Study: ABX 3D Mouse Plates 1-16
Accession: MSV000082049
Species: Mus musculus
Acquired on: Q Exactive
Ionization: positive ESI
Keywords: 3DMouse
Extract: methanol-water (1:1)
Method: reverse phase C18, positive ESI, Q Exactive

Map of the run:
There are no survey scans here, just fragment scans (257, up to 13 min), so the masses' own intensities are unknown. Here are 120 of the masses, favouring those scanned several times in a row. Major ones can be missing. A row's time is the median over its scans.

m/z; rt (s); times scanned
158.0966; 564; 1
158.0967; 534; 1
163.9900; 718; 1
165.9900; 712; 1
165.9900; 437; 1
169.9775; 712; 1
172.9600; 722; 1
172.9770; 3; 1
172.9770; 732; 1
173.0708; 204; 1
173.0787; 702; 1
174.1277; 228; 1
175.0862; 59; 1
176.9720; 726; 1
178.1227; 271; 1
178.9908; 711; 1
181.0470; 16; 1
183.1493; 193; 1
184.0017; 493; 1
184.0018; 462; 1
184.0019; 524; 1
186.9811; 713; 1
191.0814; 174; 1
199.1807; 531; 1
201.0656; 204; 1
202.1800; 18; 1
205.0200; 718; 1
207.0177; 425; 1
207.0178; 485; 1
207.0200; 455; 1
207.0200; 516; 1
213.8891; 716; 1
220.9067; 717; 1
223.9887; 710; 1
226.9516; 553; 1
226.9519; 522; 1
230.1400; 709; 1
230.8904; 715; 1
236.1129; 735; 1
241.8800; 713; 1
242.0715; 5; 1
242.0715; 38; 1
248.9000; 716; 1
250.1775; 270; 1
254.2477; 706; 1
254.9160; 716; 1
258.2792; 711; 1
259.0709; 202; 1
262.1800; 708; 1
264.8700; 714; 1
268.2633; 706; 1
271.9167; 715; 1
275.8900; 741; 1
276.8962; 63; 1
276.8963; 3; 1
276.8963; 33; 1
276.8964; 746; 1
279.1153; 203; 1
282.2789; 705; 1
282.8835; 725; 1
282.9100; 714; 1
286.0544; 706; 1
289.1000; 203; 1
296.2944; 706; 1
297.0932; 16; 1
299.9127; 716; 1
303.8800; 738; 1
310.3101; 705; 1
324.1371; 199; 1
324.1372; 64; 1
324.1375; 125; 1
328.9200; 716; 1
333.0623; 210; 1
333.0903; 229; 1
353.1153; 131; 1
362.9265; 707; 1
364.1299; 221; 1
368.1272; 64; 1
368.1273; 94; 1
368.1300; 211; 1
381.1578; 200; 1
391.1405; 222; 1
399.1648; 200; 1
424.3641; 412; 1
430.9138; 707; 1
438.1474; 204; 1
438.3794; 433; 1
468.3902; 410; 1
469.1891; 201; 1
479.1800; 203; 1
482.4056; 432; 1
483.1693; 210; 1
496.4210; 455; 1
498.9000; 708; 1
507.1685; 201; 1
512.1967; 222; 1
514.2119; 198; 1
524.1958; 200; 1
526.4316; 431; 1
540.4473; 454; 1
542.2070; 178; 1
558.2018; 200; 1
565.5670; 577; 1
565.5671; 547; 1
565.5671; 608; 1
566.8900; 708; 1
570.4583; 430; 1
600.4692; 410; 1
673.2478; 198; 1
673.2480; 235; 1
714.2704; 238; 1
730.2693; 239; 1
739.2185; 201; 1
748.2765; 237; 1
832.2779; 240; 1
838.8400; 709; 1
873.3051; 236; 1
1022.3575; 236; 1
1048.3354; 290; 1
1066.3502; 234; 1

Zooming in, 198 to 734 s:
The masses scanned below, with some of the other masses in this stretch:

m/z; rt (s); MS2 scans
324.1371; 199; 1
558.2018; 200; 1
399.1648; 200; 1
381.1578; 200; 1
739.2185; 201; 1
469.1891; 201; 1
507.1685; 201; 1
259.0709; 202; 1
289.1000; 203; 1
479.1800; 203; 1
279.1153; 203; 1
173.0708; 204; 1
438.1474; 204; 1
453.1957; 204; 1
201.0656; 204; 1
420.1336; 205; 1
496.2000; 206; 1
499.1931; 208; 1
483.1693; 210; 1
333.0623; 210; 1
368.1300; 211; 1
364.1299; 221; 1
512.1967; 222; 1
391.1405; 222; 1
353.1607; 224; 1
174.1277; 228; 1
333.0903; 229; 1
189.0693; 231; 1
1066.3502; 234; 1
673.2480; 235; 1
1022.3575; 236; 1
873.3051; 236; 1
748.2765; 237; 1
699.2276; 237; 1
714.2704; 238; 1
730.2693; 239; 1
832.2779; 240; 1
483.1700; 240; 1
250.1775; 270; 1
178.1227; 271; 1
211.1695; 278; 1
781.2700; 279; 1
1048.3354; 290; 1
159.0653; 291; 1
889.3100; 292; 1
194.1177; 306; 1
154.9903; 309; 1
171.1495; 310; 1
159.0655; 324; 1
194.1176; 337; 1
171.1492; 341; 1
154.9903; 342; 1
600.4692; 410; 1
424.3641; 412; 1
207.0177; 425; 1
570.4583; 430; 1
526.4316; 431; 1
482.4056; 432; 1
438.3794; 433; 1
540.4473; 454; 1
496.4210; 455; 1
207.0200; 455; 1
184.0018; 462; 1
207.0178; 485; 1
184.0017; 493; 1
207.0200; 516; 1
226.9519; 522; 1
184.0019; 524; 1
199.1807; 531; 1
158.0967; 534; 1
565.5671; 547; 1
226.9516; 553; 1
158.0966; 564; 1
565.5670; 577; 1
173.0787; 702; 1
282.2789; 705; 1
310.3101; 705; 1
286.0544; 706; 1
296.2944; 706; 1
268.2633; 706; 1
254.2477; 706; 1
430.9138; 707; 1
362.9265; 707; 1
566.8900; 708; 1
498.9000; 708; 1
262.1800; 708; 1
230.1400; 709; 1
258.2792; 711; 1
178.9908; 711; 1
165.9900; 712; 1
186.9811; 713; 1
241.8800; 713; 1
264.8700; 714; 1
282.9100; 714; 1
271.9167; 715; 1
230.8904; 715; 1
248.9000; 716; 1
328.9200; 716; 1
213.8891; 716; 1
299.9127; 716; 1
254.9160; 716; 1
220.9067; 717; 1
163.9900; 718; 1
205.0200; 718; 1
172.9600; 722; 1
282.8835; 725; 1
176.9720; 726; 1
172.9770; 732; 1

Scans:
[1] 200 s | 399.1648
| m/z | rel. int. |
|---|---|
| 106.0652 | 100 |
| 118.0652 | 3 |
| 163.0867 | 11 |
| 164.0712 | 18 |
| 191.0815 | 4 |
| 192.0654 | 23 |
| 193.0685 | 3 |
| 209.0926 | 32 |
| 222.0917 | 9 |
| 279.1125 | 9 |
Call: Ion C20H23N4O5+, likely [M+H]+ of C20H22N4O5; structure open. Estimated probability 0.99.
Peaks: m/z 106.0652 C7H8N+; m/z 163.0867 C9H11N2O+; m/z 164.0712 C9H10NO2+; m/z 191.0815 C10H11N2O2+; m/z 192.0654 C10H10NO3+; m/z 209.0926 C10H13N2O3+ loss of C10H10N2O2; m/z 222.0917 C15H12NO+ loss of C5H11N3O4; m/z 279.1125 C17H15N2O2+ loss of C3H8N2O3
Candidates for C20H22N4O5 [M+H]+, with the chance of each: NC(C(=O)NCC(=O)NC(C(=O)NCC(=O)O)c1ccccc1)c1ccccc1 (in silico), p=0.13; none of these, p=0.87

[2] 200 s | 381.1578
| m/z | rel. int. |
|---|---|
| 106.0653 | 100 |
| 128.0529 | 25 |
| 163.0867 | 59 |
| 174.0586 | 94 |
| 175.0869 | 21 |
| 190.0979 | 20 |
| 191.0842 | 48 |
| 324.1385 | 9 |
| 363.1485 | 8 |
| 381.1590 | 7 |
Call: Best ion formula, uncertain: C20H21N4O4+. This ion alone may not settle the call. Estimated probability 0.70.
Peaks: m/z 106.0653 C7H8N+; m/z 163.0867 C9H11N2O+; m/z 175.0869 C10H11N2O+; m/z 190.0979 C10H12N3O+ loss of C10H9NO3; m/z 381.1590 C20H21N4O4+ precursor

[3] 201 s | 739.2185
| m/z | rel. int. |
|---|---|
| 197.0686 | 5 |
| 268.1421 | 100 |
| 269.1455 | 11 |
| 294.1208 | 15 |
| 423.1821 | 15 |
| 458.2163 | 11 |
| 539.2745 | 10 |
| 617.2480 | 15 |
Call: Ion C32H40N6NaO9S2+, likely [M+Na]+ of C32H40N6O9S2; structure open. This ion alone may not settle the call. Estimated probability 0.77.
Peaks: m/z 197.0686 C10H10N2NaO+; m/z 268.1421 C14H19N3NaO+

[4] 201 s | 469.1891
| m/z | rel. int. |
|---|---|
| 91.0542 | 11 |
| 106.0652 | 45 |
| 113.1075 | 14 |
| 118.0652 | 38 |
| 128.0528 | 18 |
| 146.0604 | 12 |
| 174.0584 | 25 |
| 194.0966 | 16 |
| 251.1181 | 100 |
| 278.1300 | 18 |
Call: Small ions: 118.0652 C8H8N+, 113.1075 C6H13N2+, 106.0652 C7H8N+, 91.0542 C7H7+. No formula scored well. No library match.

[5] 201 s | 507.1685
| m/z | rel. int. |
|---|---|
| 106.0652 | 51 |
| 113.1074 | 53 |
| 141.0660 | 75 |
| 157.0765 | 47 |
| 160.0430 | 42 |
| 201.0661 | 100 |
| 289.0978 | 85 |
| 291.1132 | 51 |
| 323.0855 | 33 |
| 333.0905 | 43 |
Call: Best ion formula, uncertain: C26H27N4O5S+. This ion alone may not settle the call. Estimated probability 0.62.
Peaks: m/z 106.0652 C7H8N+; m/z 113.1074 C6H13N2+; m/z 141.0660 C6H9N2O2+; m/z 157.0765 C10H9N2+; m/z 160.0430 C6H10NO2S+; m/z 323.0855 C18H15N2O2S+ loss of C8H12N2O3

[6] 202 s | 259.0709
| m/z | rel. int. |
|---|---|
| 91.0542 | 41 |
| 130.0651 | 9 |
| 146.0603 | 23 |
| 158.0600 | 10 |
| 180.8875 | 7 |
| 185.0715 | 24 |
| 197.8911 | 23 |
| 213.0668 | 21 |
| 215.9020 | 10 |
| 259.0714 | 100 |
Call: Ion C13H11N2O4+, likely [M+H]+ of C13H10N2O4; structure open. Estimated probability 0.73.
Peaks: m/z 91.0542 C7H7+ loss of C6H4N2O4; m/z 130.0651 C9H8N+ loss of C4H3NO4; m/z 146.0603 C9H8NO+ loss of C4H3NO3; m/z 158.0600 C10H8NO+ loss of C3H3NO3; m/z 185.0715 C11H9N2O+ loss of C2H2O3; m/z 213.0668 C12H9N2O2+ loss of CH2O2; m/z 259.0714 C13H11N2O4+ precursor

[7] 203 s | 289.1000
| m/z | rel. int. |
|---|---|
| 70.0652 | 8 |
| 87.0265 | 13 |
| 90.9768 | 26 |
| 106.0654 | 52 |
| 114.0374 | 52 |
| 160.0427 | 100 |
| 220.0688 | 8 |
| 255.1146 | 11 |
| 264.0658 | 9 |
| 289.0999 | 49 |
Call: Tentative formulas, best first: C15H17N2O2S+, score 0.77. The first would be C15H16N2O2S as [M+H]+. If C15H17N2O2S+: fragments: 160.0427 C6H10NO2S+, 114.0374 C5H8NS+, 106.0654 C7H8N+, 87.0265 C4H7S+, 70.0652 C4H8N+. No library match.

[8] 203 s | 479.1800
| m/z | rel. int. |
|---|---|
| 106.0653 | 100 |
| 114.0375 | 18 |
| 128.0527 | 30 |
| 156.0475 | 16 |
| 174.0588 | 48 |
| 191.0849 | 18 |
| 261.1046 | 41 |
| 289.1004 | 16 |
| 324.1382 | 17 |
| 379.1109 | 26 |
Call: Best ion formula, uncertain: C24H28N2NaO7+. This ion alone may not settle the call.

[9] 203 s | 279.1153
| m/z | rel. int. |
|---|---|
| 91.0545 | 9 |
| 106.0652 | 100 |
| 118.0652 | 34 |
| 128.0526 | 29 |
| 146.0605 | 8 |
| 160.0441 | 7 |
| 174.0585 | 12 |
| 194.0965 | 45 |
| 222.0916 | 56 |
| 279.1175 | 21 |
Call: Small ions: 118.0652 C8H8N+, 106.0652 C7H8N+, 91.0545 C7H7+. No formula scored well. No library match.

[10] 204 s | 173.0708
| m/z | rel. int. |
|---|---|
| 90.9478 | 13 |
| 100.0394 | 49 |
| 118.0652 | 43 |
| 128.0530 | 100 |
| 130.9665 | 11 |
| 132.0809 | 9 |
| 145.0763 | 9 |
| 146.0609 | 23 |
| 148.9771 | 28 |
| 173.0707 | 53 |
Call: Best ion formula, uncertain: C10H9N2O+. May be an in-source fragment. Some main peaks are unassigned, so the spectrum may be mixed.

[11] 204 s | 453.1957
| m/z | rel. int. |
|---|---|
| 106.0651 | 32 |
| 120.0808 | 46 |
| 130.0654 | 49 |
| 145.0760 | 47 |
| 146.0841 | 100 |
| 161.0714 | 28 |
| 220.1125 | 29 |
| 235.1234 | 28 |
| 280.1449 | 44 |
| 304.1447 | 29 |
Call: Tentative formulas, best first: C24H29N4O3S+, score 0.68. The first would be C24H28N4O3S as [M+H]+. If C24H29N4O3S+: assigned product ions: 304.1447 C19H18N3O+, 280.1449 C17H18N3O+, 161.0714 C9H9N2O+, 145.0760 C9H9N2+, 130.0654 C9H8N+, 120.0808 C8H10N+, 106.0651 C7H8N+. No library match.

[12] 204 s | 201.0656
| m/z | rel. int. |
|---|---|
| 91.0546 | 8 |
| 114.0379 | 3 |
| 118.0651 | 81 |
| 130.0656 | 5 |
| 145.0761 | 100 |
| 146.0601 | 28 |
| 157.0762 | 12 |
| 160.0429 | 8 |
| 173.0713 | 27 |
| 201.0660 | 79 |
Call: Ion formula C11H9N2O2+; adduct and structure open. Estimated probability 1.00.
Peaks: m/z 91.0546 C7H7+ loss of C4H2N2O2; m/z 118.0651 C8H8N+ loss of C3HNO2; m/z 130.0656 C9H8N+ loss of C2HNO2; m/z 145.0761 C9H9N2+ loss of C2O2; m/z 146.0601 C9H8NO+ loss of C2HNO; m/z 157.0762 C10H9N2+ loss of CO2; m/z 173.0713 C10H9N2O+ loss of CO; m/z 201.0660 C11H9N2O2+ precursor

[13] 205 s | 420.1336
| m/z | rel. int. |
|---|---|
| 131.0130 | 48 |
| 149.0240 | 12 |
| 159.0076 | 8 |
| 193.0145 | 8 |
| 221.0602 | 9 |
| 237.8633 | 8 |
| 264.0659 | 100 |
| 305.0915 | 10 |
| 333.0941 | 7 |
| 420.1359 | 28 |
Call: No formula scored well. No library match.

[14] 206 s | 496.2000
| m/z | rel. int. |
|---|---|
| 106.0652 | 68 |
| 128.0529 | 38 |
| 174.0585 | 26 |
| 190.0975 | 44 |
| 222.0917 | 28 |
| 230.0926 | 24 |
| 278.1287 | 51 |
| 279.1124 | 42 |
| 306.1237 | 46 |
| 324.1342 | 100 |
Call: Small ions: 106.0652 C7H8N+. No formula scored well. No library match.

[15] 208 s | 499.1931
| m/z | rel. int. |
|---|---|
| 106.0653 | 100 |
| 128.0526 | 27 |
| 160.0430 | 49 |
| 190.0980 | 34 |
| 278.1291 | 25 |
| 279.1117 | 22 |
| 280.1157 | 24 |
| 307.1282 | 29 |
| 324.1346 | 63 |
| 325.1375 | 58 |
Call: Small ions: 106.0653 C7H8N+. No formula scored well. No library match.

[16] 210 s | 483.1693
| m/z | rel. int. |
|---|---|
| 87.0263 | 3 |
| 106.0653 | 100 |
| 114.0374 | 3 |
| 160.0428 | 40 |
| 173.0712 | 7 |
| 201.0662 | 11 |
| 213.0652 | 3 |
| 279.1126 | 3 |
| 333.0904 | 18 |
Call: [M+H]+ of C24H26N4O5S; a weak lead is CC1(C)SC2C(NC(=O)C(NC(=O)C(N)c3ccccc3)c3ccccc3)C(=O)N2C1C(=O)O or something close to it. Estimated probability 0.52. Class: Peptidomimetics.
Peaks: m/z 106.0653 C7H8N+; m/z 160.0428 C6H10NO2S+; m/z 173.0712 C10H9N2O+; m/z 333.0904 C16H17N2O4S+ loss of C8H10N2O
Candidates for C24H26N4O5S [M+H]+, with the chance of each: CC1(C)SC2C(NC(=O)C(NC(=O)C(N)c3ccccc3)c3ccccc3)C(=O)N2C1C(=O)O, p=0.33; CC1(C)SC2C(NC(=O)C(N)c3ccccc3)C(=O)N2C1C(=O)NC(C(=O)O)c1ccccc1, p=0.08; none of these, p=0.59

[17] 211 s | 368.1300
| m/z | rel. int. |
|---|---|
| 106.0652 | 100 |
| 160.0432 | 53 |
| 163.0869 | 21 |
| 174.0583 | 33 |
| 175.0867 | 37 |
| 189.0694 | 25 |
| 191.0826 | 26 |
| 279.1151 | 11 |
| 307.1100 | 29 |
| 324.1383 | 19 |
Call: [M+H]+ of C16H21N3O5S; a weak lead is CC1(C)SC(C(NC(=O)C(N)c2ccccc2)C(=O)O)NC1C(=O)O or something close to it. Estimated probability 0.51.
Peaks: m/z 106.0652 C7H8N+; m/z 160.0432 C6H10NO2S+; m/z 163.0869 C9H11N2O+; m/z 174.0583 C7H12NO2S+ loss of C9H10N2O3; m/z 175.0867 C10H11N2O+ loss of C6H11NO4S; m/z 191.0826 C10H11N2O2+ loss of C6H11NO3S; m/z 307.1100 C15H19N2O3S+ loss of CH3NO2; m/z 324.1383 C15H22N3O3S+ loss of CO2
Candidates for C16H21N3O5S [M+H]+, with the chance of each: CC1(C)SC(C(NC(=O)C(N)c2ccccc2)C(=O)O)NC1C(=O)O, p=0.34; none of these, p=0.66

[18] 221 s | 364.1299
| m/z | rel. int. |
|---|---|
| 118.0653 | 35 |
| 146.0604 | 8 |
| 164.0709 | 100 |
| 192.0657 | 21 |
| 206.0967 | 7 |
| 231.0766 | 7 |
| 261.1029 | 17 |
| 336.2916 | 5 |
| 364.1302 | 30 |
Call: Ion formula C20H18N3O4+; adduct and structure open. Estimated probability 0.91.
Peaks: m/z 118.0653 C8H8N+; m/z 146.0604 C9H8NO+; m/z 164.0709 C9H10NO2+; m/z 192.0657 C10H10NO3+ loss of C10H8N2O; m/z 206.0967 C15H12N+ loss of C5H6N2O4; m/z 231.0766 C12H11N2O3+ loss of C8H7NO; m/z 261.1029 C17H13N2O+ loss of C3H5NO3; m/z 364.1302 C20H18N3O4+ precursor

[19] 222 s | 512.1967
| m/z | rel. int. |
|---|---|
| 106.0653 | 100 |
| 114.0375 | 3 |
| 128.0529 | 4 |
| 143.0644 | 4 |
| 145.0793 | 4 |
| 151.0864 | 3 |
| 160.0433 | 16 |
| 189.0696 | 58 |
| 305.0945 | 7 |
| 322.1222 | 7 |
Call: Ion C25H30N5O5S+, likely [M+H]+ of C25H29N5O5S; structure open. Estimated probability 0.91.
Peaks: m/z 106.0653 C7H8N+; m/z 143.0644 C6H11N2S+; m/z 160.0433 C6H10NO2S+

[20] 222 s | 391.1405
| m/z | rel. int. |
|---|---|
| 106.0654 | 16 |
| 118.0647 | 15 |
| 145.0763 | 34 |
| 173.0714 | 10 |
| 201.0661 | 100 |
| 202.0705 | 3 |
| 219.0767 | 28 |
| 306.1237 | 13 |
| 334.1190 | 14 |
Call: Best ion formula, uncertain: C21H19N4O4+. Estimated probability 0.88.
Peaks: m/z 106.0654 C7H8N+; m/z 118.0647 C8H8N+; m/z 145.0763 C9H9N2+; m/z 173.0714 C10H9N2O+; m/z 201.0661 C11H9N2O2+ loss of C10H10N2O2; m/z 219.0767 C11H11N2O3+ loss of C10H8N2O; m/z 306.1237 C18H16N3O2+ loss of C3H3NO2; m/z 334.1190 C19H16N3O3+ loss of C2H3NO

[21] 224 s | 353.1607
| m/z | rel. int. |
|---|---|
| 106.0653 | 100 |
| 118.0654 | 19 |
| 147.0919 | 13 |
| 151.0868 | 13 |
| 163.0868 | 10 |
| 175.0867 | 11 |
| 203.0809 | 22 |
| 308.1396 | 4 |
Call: Tentative formulas, best first: C19H21N4O3+, score 0.75. The first would be C19H20N4O3 as [M+H]+. If C19H21N4O3+: fragment formulas: 203.0809 C11H11N2O2+, 175.0867 C10H11N2O+, 163.0868 C9H11N2O+, 151.0868 C8H11N2O+, 147.0919 C9H11N2+, 118.0654 C8H8N+, 106.0653 C7H8N+. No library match.

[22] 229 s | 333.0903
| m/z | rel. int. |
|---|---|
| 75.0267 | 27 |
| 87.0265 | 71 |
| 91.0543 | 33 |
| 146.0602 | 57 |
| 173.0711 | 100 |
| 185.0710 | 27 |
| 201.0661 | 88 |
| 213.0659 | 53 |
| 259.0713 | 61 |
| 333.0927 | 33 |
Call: Best ion formula, uncertain: C16H17N2O4S+. Estimated probability 0.69.
Peaks: m/z 75.0267 C3H7S+; m/z 87.0265 C4H7S+; m/z 91.0543 C7H7+; m/z 146.0602 C9H8NO+ loss of C7H9NO3S; m/z 173.0711 C10H9N2O+ loss of C6H8O3S; m/z 185.0710 C11H9N2O+ loss of C5H8O3S; m/z 201.0661 C11H9N2O2+ loss of C5H8O2S; m/z 213.0659 C12H9N2O2+ loss of C4H8O2S; m/z 259.0713 C13H11N2O4+ loss of C3H6S; m/z 333.0927 C16H17N2O4S+ precursor

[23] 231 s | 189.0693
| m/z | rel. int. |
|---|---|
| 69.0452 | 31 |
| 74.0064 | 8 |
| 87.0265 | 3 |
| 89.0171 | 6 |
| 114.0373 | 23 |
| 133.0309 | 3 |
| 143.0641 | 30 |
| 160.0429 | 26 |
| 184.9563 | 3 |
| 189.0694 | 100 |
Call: Ion C7H13N2O2S+, likely [M+H]+ of C7H12N2O2S; structure open. Estimated probability 0.92.
Peaks: m/z 69.0452 C3H5N2+ loss of C4H8O2S; m/z 74.0064 C2H4NS+ loss of C5H9NO2; m/z 87.0265 C4H7S+ loss of C3H6N2O2; m/z 89.0171 C2H5N2S+ loss of C5H8O2; m/z 114.0373 C5H8NS+ loss of C2H5NO2; m/z 143.0641 C6H11N2S+ loss of CH2O2; m/z 160.0429 C6H10NO2S+ loss of CH3N; m/z 189.0694 C7H13N2O2S+ precursor

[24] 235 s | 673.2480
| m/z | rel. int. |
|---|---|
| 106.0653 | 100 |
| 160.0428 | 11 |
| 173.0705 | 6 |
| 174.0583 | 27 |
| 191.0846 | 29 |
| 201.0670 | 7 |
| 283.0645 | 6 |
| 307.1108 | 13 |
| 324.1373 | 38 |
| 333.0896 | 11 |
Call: [M+H]+ of C31H40N6O7S2; a weak lead is CC1(C)SC(CNC(=O)C(NC(=O)C(NC(=O)C(N)c2ccccc2)C2NC(C(=O)O)C(C)(C)S2)c2ccccc2)NC1C(=O)O or something close to it. Estimated probability 0.52.
Peaks: m/z 106.0653 C7H8N+; m/z 160.0428 C6H10NO2S+; m/z 173.0705 C10H9N2O+; m/z 174.0583 C7H12NO2S+; m/z 191.0846 C7H15N2O2S+; m/z 201.0670 C11H9N2O2+
Candidates for C31H40N6O7S2 [M+H]+, with the chance of each: CC1(C)SC(CNC(=O)C(NC(=O)C(NC(=O)C(N)c2ccccc2)C2NC(C(=O)O)C(C)(C)S2)c2ccccc2)NC1C(=O)O, p=0.40; none of these, p=0.60

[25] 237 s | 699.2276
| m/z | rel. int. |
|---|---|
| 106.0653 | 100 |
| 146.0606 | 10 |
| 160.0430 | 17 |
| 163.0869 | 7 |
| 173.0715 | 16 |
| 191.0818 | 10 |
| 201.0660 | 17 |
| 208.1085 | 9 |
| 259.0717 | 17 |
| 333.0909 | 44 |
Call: Ion formula C32H39N6O8S2+; adduct and structure open. Estimated probability 0.99.
Peaks: m/z 106.0653 C7H8N+; m/z 146.0606 C9H8NO+; m/z 160.0430 C6H10NO2S+; m/z 163.0869 C9H11N2O+; m/z 173.0715 C10H9N2O+; m/z 191.0818 C10H11N2O2+; m/z 208.1085 C10H14N3O2+

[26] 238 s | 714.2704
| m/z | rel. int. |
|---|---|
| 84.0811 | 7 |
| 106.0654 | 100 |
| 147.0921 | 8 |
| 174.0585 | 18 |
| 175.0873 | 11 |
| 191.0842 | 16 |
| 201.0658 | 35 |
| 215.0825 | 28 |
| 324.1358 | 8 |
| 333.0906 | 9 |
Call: Small ions: 147.0921 C9H11N2+, 106.0654 C7H8N+, 84.0811 C5H10N+. Tentative formulas, best first: C23H48N5O18S+, score 0.14. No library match.

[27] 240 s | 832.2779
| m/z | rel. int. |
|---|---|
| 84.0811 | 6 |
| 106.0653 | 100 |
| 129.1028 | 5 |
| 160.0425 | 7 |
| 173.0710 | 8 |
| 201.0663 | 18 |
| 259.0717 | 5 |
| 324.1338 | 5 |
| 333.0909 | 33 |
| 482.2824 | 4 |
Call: Small ions: 106.0653 C7H8N+, 84.0811 C5H10N+. No formula scored well. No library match.

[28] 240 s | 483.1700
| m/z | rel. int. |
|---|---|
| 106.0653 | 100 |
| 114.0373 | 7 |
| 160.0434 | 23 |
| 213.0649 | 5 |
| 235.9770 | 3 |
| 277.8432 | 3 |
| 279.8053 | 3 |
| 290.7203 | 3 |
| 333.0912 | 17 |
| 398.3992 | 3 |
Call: [M+H]+ of C24H26N4O5S; a weak lead is CC1(C)SC2C(NC(=O)C(NC(=O)C(N)c3ccccc3)c3ccccc3)C(=O)N2C1C(=O)O or something close to it. Estimated probability 0.52.
Peaks: m/z 106.0653 C7H8N+; m/z 114.0373 C5H8NS+; m/z 160.0434 C6H10NO2S+; m/z 213.0649 C4H13N4O4S+; m/z 333.0912 C16H17N2O4S+ loss of C8H10N2O
Candidates for C24H26N4O5S [M+H]+, with the chance of each: CC1(C)SC2C(NC(=O)C(NC(=O)C(N)c3ccccc3)c3ccccc3)C(=O)N2C1C(=O)O, p=0.42; CC1(C)SC2C(NC(=O)C(N)c3ccccc3)C(=O)N2C1C(=O)NC(C(=O)O)c1ccccc1, p=0.08; none of these, p=0.50

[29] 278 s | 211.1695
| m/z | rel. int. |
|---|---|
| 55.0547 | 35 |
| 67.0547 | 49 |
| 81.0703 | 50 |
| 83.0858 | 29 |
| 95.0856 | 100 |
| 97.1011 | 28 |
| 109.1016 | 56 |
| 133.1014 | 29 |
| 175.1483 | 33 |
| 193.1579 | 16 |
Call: Ion formula C13H23O2+; adduct and structure open. Estimated probability 1.00.
Peaks: m/z 55.0547 C4H7+ loss of C9H16O2; m/z 67.0547 C5H7+ loss of C8H16O2; m/z 81.0703 C6H9+ loss of C7H14O2; m/z 83.0858 C6H11+ loss of C7H12O2; m/z 95.0856 C7H11+ loss of C6H12O2; m/z 97.1011 C7H13+ loss of C6H10O2; m/z 109.1016 C8H13+ loss of C5H10O2; m/z 133.1014 C10H13+; m/z 175.1483 C13H19+ loss of 2 H2O; m/z 193.1579 C13H21O+ loss of H2O

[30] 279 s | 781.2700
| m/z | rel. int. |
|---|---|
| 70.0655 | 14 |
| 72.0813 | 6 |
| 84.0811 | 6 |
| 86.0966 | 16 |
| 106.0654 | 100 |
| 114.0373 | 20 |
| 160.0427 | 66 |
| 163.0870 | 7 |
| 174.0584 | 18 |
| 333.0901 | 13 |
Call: Best ion formula, uncertain: C39H42N4NaO12+. This ion alone may not settle the call. Estimated probability 0.55.
Peaks: m/z 70.0655 C4H8N+; m/z 72.0813 C4H10N+; m/z 84.0811 C5H10N+; m/z 86.0966 C5H12N+; m/z 106.0654 C7H8N+; m/z 163.0870 C9H11N2O+

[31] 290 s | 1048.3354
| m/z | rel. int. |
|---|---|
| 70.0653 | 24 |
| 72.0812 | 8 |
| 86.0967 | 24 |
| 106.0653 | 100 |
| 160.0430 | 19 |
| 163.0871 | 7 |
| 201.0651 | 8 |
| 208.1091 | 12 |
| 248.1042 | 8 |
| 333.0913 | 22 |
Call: Best ion formula, uncertain: C48H58N9O12S3+. Estimated probability 0.65.
Peaks: m/z 70.0653 C4H8N+; m/z 72.0812 C4H10N+; m/z 86.0967 C5H12N+; m/z 106.0653 C7H8N+; m/z 160.0430 C6H10NO2S+; m/z 163.0871 C9H11N2O+
Candidates for C48H57N9O12S3 [M+H]+, with the chance of each: CC1(C)SC(C(NC(=O)C(N)c2ccccc2)C(=O)NC(C(=O)NC(C(=O)NC(C(=O)NC2C(=O)N3C2SC(C)(C)C3C(=O)O)c2ccccc2)C2NC(C(=O)O)C(C)(C)S2)c2ccccc2)NC1C(=O)O, p=0.24; none of these, p=0.76

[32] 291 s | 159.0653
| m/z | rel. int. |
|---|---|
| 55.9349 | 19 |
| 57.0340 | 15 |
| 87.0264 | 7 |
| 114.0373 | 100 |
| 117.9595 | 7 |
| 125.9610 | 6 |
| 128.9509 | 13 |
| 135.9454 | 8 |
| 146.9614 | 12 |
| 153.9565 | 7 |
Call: Best ion formula, uncertain: C7H11O4+. Some main peaks are unassigned, so the spectrum may be mixed.

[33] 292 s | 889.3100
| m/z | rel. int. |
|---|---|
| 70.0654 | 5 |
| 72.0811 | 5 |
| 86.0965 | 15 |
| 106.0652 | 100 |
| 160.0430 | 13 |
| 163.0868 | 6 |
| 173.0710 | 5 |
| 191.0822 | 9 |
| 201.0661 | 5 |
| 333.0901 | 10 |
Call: Small ions: 106.0652 C7H8N+, 86.0965 C5H12N+, 72.0811 C4H10N+, 70.0654 C4H8N+. No formula scored well. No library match.

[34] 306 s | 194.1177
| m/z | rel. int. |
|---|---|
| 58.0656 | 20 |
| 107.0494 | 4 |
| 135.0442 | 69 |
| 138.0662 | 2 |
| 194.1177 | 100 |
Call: Tentatively (4-carboxyphenyl)methyl-trimethylazanium, C[N+](C)(C)Cc1ccc(C(=O)O)cc1 (C11H16NO2, [M]+). Estimated probability 0.58.
Peaks: m/z 58.0656 C3H8N+ loss of C8H8O2; m/z 107.0494 C7H7O+ loss of C4H9NO; m/z 135.0442 C8H7O2+ loss of C3H9N; m/z 194.1177 C11H16NO2+ precursor
Candidates for C11H16NO2 [M]+, with the chance of each: (4-carboxyphenyl)methyl-trimethylazanium, C[N+](C)(C)Cc1ccc(C(=O)O)cc1, p=0.58; (3-carboxyphenyl)methyl-trimethylazanium, C[N+](C)(C)Cc1cccc(C(=O)O)c1, p=0.06; none of these, p=0.36

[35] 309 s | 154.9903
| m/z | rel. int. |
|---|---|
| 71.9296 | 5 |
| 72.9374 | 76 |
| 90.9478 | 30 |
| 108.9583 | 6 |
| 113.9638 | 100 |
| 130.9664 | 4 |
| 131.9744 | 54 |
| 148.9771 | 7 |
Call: Reads as inorganic or metal-containing ion. Estimated probability 0.80.

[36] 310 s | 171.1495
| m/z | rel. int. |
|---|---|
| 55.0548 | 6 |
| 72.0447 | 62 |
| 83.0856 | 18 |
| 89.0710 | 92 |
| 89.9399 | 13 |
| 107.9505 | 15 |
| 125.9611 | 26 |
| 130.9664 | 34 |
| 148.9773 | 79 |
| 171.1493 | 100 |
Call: [M+H]+ of C9H18N2O; a weak lead is 3-Cyclohexyl-1,1-dimethylurea, CN(C)C(=O)NC1CCCCC1 or something close to it. Estimated probability 0.65.
Peaks: m/z 55.0548 C4H7+ loss of C5H12N2O; m/z 72.0447 C3H6NO+ loss of C6H13N; m/z 83.0856 C6H11+ loss of C3H8N2O; m/z 89.0710 C3H9N2O+ loss of C6H10; m/z 171.1493 C9H19N2O+ precursor
Candidates for C9H18N2O [M+H]+, with the chance of each: 3-Cyclohexyl-1,1-dimethylurea, CN(C)C(=O)NC1CCCCC1, p=0.36; none of these, p=0.64

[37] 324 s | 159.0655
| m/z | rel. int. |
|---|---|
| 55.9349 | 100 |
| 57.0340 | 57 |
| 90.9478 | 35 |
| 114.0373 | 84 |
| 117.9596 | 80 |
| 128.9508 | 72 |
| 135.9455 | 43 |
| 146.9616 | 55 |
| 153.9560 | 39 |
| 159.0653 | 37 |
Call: Ion C7H11O4+, likely [M+H]+ of C7H10O4; structure open. Some main peaks are unassigned, so the spectrum may be mixed.

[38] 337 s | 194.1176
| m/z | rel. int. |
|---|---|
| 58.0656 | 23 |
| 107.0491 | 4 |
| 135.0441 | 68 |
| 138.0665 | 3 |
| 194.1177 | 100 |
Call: Tentatively (4-carboxyphenyl)methyl-trimethylazanium, C[N+](C)(C)Cc1ccc(C(=O)O)cc1 (C11H16NO2, [M]+). Estimated probability 0.58.
Peaks: m/z 58.0656 C3H8N+ loss of C8H8O2; m/z 107.0491 C7H7O+ loss of C4H9NO; m/z 135.0441 C8H7O2+ loss of C3H9N; m/z 194.1177 C11H16NO2+ precursor
Candidates for C11H16NO2 [M]+, with the chance of each: (4-carboxyphenyl)methyl-trimethylazanium, C[N+](C)(C)Cc1ccc(C(=O)O)cc1, p=0.58; (3-carboxyphenyl)methyl-trimethylazanium, C[N+](C)(C)Cc1cccc(C(=O)O)c1, p=0.06; none of these, p=0.36

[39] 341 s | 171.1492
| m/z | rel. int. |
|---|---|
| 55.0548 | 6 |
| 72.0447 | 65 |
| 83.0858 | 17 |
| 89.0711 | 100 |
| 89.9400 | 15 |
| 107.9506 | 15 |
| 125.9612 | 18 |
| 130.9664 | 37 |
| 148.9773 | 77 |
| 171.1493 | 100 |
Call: [M+H]+ of C9H18N2O; a weak lead is 3-Cyclohexyl-1,1-dimethylurea, CN(C)C(=O)NC1CCCCC1 or something close to it. Estimated probability 0.65.
Peaks: m/z 55.0548 C4H7+ loss of C5H12N2O; m/z 72.0447 C3H6NO+ loss of C6H13N; m/z 83.0858 C6H11+ loss of C3H8N2O; m/z 89.0711 C3H9N2O+ loss of C6H10; m/z 171.1493 C9H19N2O+ precursor
Candidates for C9H18N2O [M+H]+, with the chance of each: 3-Cyclohexyl-1,1-dimethylurea, CN(C)C(=O)NC1CCCCC1, p=0.35; none of these, p=0.65

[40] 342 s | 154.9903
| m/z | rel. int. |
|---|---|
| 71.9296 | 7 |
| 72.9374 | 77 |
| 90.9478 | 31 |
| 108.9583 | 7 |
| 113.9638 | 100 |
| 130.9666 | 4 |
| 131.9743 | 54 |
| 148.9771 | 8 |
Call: Reads as inorganic or metal-containing ion. Estimated probability 0.80.

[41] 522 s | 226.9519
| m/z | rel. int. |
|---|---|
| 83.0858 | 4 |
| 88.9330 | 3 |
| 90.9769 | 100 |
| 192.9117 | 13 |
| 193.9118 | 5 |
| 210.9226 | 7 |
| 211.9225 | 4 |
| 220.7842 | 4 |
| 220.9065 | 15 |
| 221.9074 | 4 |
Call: Reads as salt cluster ion. Estimated probability 0.65.

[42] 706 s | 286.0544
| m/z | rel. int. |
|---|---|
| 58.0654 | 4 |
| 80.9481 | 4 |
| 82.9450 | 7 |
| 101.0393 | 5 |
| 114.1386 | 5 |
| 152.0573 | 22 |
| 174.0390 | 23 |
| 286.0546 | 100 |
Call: Small ions: 101.0393 C8H5+, 58.0654 C3H8N+. No formula scored well. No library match.

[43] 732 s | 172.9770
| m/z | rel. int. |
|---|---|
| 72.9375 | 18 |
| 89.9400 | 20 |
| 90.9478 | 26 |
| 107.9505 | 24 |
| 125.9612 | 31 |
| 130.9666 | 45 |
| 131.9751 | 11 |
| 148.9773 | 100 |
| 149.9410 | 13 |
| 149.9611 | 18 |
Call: Reads as inorganic or metal-containing ion. Estimated probability 0.80.

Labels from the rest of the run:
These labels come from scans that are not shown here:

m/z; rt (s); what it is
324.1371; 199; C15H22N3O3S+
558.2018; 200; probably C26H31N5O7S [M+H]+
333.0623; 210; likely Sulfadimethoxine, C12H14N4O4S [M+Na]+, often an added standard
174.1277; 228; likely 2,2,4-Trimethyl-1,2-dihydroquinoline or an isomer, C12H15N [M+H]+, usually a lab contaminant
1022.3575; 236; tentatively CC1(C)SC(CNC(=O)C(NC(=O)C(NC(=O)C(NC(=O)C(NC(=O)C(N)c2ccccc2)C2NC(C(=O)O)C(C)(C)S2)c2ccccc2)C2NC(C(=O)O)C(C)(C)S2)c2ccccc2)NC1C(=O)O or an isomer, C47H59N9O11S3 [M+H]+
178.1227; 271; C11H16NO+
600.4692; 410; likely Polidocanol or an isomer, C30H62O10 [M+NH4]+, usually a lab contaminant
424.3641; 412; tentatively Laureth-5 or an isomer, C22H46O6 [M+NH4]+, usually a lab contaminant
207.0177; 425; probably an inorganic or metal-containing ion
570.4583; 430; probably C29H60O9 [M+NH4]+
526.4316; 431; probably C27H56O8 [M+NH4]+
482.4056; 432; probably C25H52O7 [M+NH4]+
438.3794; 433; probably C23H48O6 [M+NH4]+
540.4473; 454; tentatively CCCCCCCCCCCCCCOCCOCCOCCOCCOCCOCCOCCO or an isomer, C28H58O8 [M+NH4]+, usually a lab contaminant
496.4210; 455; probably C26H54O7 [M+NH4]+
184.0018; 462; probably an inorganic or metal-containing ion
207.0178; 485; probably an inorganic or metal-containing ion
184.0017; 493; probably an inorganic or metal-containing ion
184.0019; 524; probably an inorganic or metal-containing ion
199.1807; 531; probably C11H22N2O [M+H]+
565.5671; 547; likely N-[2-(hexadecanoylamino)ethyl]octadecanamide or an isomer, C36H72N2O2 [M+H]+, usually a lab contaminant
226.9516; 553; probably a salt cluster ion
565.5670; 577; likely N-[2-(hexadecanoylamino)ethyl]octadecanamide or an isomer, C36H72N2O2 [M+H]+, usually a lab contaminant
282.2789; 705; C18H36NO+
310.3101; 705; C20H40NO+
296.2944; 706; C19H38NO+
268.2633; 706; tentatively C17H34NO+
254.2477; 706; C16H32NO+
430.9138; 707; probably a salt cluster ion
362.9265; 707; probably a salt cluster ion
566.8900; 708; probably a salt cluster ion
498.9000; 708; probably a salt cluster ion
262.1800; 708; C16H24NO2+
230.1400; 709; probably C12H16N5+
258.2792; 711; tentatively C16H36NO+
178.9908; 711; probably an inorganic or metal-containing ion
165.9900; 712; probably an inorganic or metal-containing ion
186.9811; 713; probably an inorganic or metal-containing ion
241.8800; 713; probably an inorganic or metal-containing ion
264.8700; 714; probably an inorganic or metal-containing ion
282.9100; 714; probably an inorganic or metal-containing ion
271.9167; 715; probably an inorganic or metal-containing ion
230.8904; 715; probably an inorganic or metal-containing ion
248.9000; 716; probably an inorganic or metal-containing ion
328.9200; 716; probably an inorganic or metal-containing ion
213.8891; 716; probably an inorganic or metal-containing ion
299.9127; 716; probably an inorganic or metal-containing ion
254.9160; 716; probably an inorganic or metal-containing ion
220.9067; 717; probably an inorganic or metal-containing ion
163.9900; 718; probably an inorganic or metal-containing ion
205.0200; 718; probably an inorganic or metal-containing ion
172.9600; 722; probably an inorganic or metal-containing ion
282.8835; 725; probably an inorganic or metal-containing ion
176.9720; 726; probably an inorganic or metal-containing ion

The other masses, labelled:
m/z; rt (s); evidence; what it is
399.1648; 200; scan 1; probably C20H22N4O5 [M+H]+
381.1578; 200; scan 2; tentatively C20H21N4O4+
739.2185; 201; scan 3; probably C32H40N6O9S2 [M+Na]+
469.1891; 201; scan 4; no label
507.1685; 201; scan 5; tentatively C26H27N4O5S+
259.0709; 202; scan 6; probably C13H10N2O4 [M+H]+
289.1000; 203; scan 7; no label
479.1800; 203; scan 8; tentatively C24H28N2NaO7+
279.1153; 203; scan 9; no label
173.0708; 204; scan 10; tentatively C10H9N2O+ (the spectrum may be mixed)
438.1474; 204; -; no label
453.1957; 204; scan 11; no label
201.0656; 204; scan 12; C11H9N2O2+
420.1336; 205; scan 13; no label
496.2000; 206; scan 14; no label
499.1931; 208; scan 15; no label
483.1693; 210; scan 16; tentatively CC1(C)SC2C(NC(=O)C(NC(=O)C(N)c3ccccc3)c3ccccc3)C(=O)N2C1C(=O)O or an isomer, C24H26N4O5S [M+H]+
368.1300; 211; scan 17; tentatively CC1(C)SC(C(NC(=O)C(N)c2ccccc2)C(=O)O)NC1C(=O)O or an isomer, C16H21N3O5S [M+H]+
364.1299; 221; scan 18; C20H18N3O4+
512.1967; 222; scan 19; probably C25H29N5O5S [M+H]+
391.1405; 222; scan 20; tentatively C21H19N4O4+
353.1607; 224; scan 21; no label
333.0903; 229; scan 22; tentatively C16H17N2O4S+
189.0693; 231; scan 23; probably C7H12N2O2S [M+H]+
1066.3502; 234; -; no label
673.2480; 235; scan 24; tentatively CC1(C)SC(CNC(=O)C(NC(=O)C(NC(=O)C(N)c2ccccc2)C2NC(C(=O)O)C(C)(C)S2)c2ccccc2)NC1C(=O)O or an isomer, C31H40N6O7S2 [M+H]+
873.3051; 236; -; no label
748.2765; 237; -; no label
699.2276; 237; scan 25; C32H39N6O8S2+
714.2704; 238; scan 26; no label
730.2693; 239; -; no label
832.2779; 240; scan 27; no label
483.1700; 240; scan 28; tentatively CC1(C)SC2C(NC(=O)C(NC(=O)C(N)c3ccccc3)c3ccccc3)C(=O)N2C1C(=O)O or an isomer, C24H26N4O5S [M+H]+
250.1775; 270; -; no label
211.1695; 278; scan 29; C13H23O2+
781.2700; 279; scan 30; tentatively C39H42N4NaO12+
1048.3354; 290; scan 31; tentatively C48H58N9O12S3+
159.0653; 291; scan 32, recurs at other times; tentatively C7H11O4+ (the spectrum may be mixed) (perhaps background, or a peak's tail)
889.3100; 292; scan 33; no label
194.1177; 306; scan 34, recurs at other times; tentatively (4-carboxyphenyl)methyl-trimethylazanium, C11H16NO2 [M]+, usually a lab contaminant (perhaps background, or a peak's tail)
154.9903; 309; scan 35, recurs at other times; probably an inorganic or metal-containing ion (perhaps background, or a peak's tail)
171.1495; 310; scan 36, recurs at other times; tentatively 3-Cyclohexyl-1,1-dimethylurea or an isomer, C9H18N2O [M+H]+ (perhaps background, or a peak's tail)
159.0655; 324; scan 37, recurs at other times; probably C7H10O4 [M+H]+ (the spectrum may be mixed) (perhaps background, or a peak's tail)
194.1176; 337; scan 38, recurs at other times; tentatively (4-carboxyphenyl)methyl-trimethylazanium, C11H16NO2 [M]+, usually a lab contaminant (perhaps background, or a peak's tail)
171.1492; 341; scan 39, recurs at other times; tentatively 3-Cyclohexyl-1,1-dimethylurea or an isomer, C9H18N2O [M+H]+ (perhaps background, or a peak's tail)
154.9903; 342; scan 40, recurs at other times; probably an inorganic or metal-containing ion (perhaps background, or a peak's tail)
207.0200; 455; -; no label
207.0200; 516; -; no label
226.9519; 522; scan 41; probably a salt cluster ion
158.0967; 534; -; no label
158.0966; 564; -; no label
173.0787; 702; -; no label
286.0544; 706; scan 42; no label
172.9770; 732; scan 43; probably an inorganic or metal-containing ion